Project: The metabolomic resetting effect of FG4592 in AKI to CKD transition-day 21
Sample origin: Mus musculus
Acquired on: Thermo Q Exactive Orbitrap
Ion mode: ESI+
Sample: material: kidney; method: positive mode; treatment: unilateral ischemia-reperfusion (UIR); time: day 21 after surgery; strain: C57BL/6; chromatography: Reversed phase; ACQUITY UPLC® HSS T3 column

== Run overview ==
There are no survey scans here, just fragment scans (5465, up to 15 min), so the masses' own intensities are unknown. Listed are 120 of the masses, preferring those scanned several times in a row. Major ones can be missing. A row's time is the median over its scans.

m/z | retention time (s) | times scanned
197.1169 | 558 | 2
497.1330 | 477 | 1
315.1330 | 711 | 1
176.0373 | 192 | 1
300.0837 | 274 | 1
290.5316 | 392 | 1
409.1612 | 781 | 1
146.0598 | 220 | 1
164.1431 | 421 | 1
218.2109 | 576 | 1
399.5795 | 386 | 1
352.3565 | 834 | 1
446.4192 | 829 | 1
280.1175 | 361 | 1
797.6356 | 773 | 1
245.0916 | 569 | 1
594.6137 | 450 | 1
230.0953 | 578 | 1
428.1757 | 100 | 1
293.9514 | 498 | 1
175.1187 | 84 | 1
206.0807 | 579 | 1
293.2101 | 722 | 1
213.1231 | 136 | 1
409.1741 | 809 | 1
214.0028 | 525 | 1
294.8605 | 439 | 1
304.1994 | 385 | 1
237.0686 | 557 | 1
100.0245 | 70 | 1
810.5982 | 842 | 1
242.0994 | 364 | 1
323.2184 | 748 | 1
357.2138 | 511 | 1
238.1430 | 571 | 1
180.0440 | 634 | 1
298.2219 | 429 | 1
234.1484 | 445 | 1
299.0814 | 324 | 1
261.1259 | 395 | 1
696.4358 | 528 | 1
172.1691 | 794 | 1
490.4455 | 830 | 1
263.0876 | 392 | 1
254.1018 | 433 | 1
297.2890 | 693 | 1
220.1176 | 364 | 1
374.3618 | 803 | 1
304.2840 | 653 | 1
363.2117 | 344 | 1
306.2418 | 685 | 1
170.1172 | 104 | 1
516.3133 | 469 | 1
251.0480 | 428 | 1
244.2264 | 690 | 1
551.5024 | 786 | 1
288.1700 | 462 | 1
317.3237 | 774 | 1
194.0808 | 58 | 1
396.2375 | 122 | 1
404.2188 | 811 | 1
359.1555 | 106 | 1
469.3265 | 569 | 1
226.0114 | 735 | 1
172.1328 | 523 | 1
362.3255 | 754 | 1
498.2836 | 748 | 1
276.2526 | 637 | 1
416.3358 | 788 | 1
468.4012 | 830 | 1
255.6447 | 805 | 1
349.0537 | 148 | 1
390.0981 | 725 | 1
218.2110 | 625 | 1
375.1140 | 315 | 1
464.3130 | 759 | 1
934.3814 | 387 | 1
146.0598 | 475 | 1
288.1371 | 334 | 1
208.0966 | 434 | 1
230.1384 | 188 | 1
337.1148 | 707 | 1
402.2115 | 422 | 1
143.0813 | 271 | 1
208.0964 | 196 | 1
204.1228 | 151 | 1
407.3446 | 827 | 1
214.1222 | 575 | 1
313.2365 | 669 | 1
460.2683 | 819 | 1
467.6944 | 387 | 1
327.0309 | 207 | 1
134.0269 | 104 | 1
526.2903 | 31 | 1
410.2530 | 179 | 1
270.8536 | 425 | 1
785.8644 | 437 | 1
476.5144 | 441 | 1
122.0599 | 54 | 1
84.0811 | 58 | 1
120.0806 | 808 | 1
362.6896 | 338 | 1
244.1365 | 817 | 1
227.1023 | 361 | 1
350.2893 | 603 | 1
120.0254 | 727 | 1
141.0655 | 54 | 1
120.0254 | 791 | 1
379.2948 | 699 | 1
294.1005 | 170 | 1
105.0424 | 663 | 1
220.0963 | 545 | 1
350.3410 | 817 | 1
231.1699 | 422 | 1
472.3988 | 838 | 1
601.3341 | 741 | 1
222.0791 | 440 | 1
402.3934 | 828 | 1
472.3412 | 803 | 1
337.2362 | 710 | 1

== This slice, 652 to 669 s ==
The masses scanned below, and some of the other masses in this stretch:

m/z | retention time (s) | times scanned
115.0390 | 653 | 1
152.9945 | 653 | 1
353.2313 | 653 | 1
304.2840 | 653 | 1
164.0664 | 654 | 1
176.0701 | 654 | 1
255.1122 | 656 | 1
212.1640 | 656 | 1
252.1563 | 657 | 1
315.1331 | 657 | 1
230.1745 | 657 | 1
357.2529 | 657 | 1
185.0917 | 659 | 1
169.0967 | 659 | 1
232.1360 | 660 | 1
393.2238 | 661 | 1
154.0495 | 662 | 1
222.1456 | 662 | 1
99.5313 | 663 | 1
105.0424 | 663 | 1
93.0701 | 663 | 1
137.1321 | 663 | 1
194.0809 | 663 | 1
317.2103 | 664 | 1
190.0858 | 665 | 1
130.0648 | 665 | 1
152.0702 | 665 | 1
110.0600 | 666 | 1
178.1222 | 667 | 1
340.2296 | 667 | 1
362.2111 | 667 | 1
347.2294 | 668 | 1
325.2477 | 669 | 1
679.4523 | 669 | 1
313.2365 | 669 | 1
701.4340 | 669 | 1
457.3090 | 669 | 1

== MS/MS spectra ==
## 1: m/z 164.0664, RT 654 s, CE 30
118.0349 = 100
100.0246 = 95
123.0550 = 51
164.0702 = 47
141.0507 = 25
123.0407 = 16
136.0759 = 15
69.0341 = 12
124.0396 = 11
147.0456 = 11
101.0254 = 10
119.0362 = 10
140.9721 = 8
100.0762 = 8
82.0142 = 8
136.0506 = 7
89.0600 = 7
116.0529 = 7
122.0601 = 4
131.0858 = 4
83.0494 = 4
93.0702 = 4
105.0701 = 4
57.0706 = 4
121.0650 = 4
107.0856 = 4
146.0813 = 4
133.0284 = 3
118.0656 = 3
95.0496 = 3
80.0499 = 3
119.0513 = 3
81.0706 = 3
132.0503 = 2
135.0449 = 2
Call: By mass alone: 89.0600 C4H9O2+. The spectrum may be mixed.

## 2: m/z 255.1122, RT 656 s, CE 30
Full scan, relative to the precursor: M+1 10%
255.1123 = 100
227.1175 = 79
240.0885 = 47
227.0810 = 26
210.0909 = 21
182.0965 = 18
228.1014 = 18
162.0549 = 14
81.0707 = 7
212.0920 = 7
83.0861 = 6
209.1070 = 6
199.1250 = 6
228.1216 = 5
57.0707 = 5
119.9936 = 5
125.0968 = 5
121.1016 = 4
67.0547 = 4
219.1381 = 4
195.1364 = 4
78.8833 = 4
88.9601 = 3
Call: Ion C15H15N2O2+, likely [M+H]+ of C15H14N2O2; structure open. (p = 0.87).
Peaks:
- 57.0707: C4H9+
- 67.0547: C5H7+
- 81.0707: C6H9+
- 162.0549: C9H8NO2+
- 182.0965: C13H12N+
- 209.1070: C14H13N2+
- 210.0909: C14H12NO+
- 227.0810: C13H11N2O2+
- 227.1175: C14H15N2O+
- 228.1014: C14H14NO2+
- 255.1123: C15H15N2O2+ precursor

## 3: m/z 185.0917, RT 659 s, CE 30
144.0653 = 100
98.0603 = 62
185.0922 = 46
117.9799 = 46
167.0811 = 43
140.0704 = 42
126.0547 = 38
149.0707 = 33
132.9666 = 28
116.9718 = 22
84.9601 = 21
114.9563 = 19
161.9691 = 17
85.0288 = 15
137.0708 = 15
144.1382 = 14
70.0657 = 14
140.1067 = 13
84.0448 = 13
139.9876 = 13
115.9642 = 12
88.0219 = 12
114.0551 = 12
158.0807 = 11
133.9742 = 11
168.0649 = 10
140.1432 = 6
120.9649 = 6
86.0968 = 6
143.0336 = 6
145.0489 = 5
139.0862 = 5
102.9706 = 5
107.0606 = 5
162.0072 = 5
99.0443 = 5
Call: Ion formula probably C8H13N2O3+. (p = 0.76) The spectrum may be mixed.
Peaks:
- 70.0657: C4H8N+
- 84.0448: C4H6NO+
- 85.0288: C4H5O2+
- 86.0968: C5H12N+
- 98.0603: C5H8NO+
- 99.0443: C5H7O2+
- 107.0606: C6H7N2+
- 114.0551: C5H8NO2+
- 126.0547: C6H8NO2+
- 137.0708: C7H9N2O+
- 139.0862: C7H11N2O+
- 140.0704: C7H10NO2+
- 144.0653: C6H10NO3+
- 149.0707: C8H9N2O+
- 158.0807: C7H12NO3+
- 167.0811: C8H11N2O2+
- 168.0649: C8H10NO3+
- 185.0922: C8H13N2O3+ precursor

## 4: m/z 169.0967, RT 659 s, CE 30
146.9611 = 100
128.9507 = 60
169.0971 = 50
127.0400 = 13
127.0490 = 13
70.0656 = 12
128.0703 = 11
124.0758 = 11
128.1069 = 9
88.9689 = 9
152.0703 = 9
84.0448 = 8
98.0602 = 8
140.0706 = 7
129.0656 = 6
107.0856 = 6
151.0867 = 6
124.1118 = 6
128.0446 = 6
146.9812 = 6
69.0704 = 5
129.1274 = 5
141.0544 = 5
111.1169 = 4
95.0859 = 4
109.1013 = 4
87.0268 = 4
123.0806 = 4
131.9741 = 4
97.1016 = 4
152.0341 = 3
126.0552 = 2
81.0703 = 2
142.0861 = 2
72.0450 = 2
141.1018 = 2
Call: Ion formula probably C8H13N2O2+. Much of the strong signal is not assigned to this ion. The spectrum may be mixed.

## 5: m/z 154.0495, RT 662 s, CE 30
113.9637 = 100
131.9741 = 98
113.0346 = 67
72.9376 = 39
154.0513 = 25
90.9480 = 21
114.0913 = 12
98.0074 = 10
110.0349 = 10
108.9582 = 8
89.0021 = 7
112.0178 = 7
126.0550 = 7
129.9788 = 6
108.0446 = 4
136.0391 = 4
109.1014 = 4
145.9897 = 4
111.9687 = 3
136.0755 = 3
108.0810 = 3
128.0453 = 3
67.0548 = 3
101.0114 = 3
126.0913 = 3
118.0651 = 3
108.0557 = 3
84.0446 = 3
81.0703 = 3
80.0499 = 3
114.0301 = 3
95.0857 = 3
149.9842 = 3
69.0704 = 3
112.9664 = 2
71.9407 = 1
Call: Ion formula probably C7H8NO3+. Much of the strong signal is not assigned to this ion. The spectrum may be mixed.

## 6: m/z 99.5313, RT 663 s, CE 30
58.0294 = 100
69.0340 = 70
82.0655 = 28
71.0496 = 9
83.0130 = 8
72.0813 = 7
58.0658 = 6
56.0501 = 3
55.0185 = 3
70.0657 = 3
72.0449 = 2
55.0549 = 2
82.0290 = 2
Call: Unknown. The spectrum may be mixed.

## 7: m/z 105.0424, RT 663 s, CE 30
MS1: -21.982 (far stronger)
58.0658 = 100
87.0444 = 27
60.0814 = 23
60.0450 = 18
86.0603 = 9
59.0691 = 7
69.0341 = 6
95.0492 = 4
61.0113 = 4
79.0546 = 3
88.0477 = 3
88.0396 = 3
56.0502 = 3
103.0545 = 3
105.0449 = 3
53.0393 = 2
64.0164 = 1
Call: By mass alone: 60.0450 C2H6NO+.

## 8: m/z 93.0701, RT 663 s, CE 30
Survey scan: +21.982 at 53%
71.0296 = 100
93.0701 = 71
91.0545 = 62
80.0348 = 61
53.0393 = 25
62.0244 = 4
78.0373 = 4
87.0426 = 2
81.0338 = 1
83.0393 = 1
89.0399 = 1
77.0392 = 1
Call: Ion formula probably C7H9+. Possibly formed in the source. Much of the strong signal is not assigned to this ion.

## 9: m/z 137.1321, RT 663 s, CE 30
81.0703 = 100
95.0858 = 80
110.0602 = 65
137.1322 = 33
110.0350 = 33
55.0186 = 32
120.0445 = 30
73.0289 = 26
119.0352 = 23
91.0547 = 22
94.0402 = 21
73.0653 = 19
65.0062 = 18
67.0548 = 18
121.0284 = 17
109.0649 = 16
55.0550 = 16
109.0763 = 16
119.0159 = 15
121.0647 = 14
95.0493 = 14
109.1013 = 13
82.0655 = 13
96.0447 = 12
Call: Composition C10H17+; not identified further. The spectrum may be mixed.

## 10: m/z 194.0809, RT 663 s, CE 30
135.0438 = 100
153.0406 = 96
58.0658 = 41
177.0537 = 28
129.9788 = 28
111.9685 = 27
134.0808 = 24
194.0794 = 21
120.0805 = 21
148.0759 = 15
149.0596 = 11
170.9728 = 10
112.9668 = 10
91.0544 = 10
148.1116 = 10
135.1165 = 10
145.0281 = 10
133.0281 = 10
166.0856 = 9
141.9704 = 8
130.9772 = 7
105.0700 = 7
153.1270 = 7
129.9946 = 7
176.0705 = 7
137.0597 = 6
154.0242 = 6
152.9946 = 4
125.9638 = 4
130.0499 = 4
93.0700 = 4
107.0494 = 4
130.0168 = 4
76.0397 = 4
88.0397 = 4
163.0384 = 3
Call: Composition C10H12NO3+; not identified further. The spectrum may be mixed.

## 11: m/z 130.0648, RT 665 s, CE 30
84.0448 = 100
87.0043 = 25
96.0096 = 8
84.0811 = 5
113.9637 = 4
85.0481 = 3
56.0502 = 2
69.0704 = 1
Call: No confident match or formula. The spectrum may be mixed.

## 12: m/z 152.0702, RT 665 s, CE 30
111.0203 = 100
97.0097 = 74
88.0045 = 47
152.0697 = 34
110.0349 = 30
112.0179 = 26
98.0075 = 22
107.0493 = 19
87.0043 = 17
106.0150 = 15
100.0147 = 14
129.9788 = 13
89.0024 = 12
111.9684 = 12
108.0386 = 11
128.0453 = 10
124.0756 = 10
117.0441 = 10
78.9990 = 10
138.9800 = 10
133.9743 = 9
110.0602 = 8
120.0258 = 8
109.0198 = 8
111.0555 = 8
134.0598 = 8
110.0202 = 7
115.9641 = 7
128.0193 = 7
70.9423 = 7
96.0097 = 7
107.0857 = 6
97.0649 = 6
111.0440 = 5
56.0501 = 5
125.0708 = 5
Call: Ion C8H10NO2+, likely [M+H]+ of C8H9NO2; structure open. Much of the strong signal is not assigned to this ion. The spectrum may be mixed.

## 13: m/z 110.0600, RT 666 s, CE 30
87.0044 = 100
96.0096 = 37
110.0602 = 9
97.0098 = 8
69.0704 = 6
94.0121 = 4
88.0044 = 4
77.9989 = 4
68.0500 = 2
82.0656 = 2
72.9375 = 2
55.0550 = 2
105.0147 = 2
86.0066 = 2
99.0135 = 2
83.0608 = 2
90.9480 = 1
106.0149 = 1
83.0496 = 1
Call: Ion formula probably C6H8NO+. This spectrum alone may not be enough to confirm it. Much of the strong signal is not assigned to this ion. The spectrum may be mixed.

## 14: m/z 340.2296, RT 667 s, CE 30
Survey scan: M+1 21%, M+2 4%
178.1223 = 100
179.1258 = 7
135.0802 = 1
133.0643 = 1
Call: Ion C19H34NO2S+, likely [M+H]+ of C19H33NO2S; structure open. A better scan would help confirm this. (p = 0.84).
Peaks:
- 178.1223: C11H16NO+

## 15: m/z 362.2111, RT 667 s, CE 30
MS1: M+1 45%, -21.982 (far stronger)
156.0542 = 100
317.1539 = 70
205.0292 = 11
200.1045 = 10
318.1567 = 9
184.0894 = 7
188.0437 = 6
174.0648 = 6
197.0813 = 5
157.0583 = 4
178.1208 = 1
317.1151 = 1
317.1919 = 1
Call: Comes out with scan 14, and the two masses fit one molecule, C19H33NO2S, as [M+H]+ there and [M+Na]+ here. That would make the ion C19H33NNaO2S+.
Peaks:
- 200.1045: C11H15NNaO+
- 205.0292: C9H10NaO2S+
- 317.1539: C17H26NaO2S+

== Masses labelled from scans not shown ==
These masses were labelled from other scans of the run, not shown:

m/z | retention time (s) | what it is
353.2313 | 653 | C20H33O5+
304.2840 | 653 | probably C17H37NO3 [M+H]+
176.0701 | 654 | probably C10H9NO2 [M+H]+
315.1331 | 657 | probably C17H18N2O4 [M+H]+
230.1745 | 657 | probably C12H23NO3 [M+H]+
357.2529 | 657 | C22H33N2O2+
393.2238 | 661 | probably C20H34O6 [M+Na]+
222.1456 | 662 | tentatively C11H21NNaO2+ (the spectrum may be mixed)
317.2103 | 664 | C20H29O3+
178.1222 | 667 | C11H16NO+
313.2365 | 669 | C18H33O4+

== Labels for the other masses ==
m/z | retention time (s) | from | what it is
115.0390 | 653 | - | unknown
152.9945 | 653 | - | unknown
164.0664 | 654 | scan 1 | unknown
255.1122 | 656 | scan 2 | probably C15H14N2O2 [M+H]+
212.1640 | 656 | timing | probably [M+H-H2O]+ of the molecule that gives 230.1745 (C12H23NO3)
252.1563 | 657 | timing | probably [M+Na]+ of the molecule that gives 230.1745 (C12H23NO3)
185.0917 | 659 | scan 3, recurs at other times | tentatively C8H13N2O3+ (the spectrum may be mixed) (perhaps background, or a peak's tail)
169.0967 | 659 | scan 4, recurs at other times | tentatively C8H13N2O2+ (the spectrum may be mixed) (perhaps background, or a peak's tail)
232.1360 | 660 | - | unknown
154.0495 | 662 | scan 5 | tentatively C7H8NO3+ (the spectrum may be mixed)
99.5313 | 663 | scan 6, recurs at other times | unknown (perhaps background, or a peak's tail)
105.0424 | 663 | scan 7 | unknown
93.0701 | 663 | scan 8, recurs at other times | tentatively C7H9+ (the spectrum may be mixed) (perhaps background, or a peak's tail)
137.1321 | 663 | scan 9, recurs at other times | probably C10H17+ (the spectrum may be mixed) (perhaps background, or a peak's tail)
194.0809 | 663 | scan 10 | probably C10H12NO3+ (the spectrum may be mixed)
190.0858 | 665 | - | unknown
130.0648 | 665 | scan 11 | unknown
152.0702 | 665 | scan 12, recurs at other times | probably C8H9NO2 [M+H]+ (the spectrum may be mixed) (perhaps background, or a peak's tail)
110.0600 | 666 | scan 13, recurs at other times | tentatively C6H8NO+ (the spectrum may be mixed) (perhaps background, or a peak's tail)
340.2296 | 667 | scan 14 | probably C19H33NO2S [M+H]+
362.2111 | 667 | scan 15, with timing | probably [M+Na]+ of the molecule that gives 340.2296 (C19H33NO2S)
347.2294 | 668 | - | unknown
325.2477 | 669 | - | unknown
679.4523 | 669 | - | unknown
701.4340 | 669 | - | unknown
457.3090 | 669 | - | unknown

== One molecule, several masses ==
- At 657 s, 3 masses probably come from one molecule, C12H23NO3: 230.1745 [M+H]+, 252.1563 [M+Na]+ and 212.1640 [M+H-H2O]+.
- At 667 s, 2 masses probably come from one molecule, C19H33NO2S: 340.2296 [M+H]+ and 362.2111 [M+Na]+.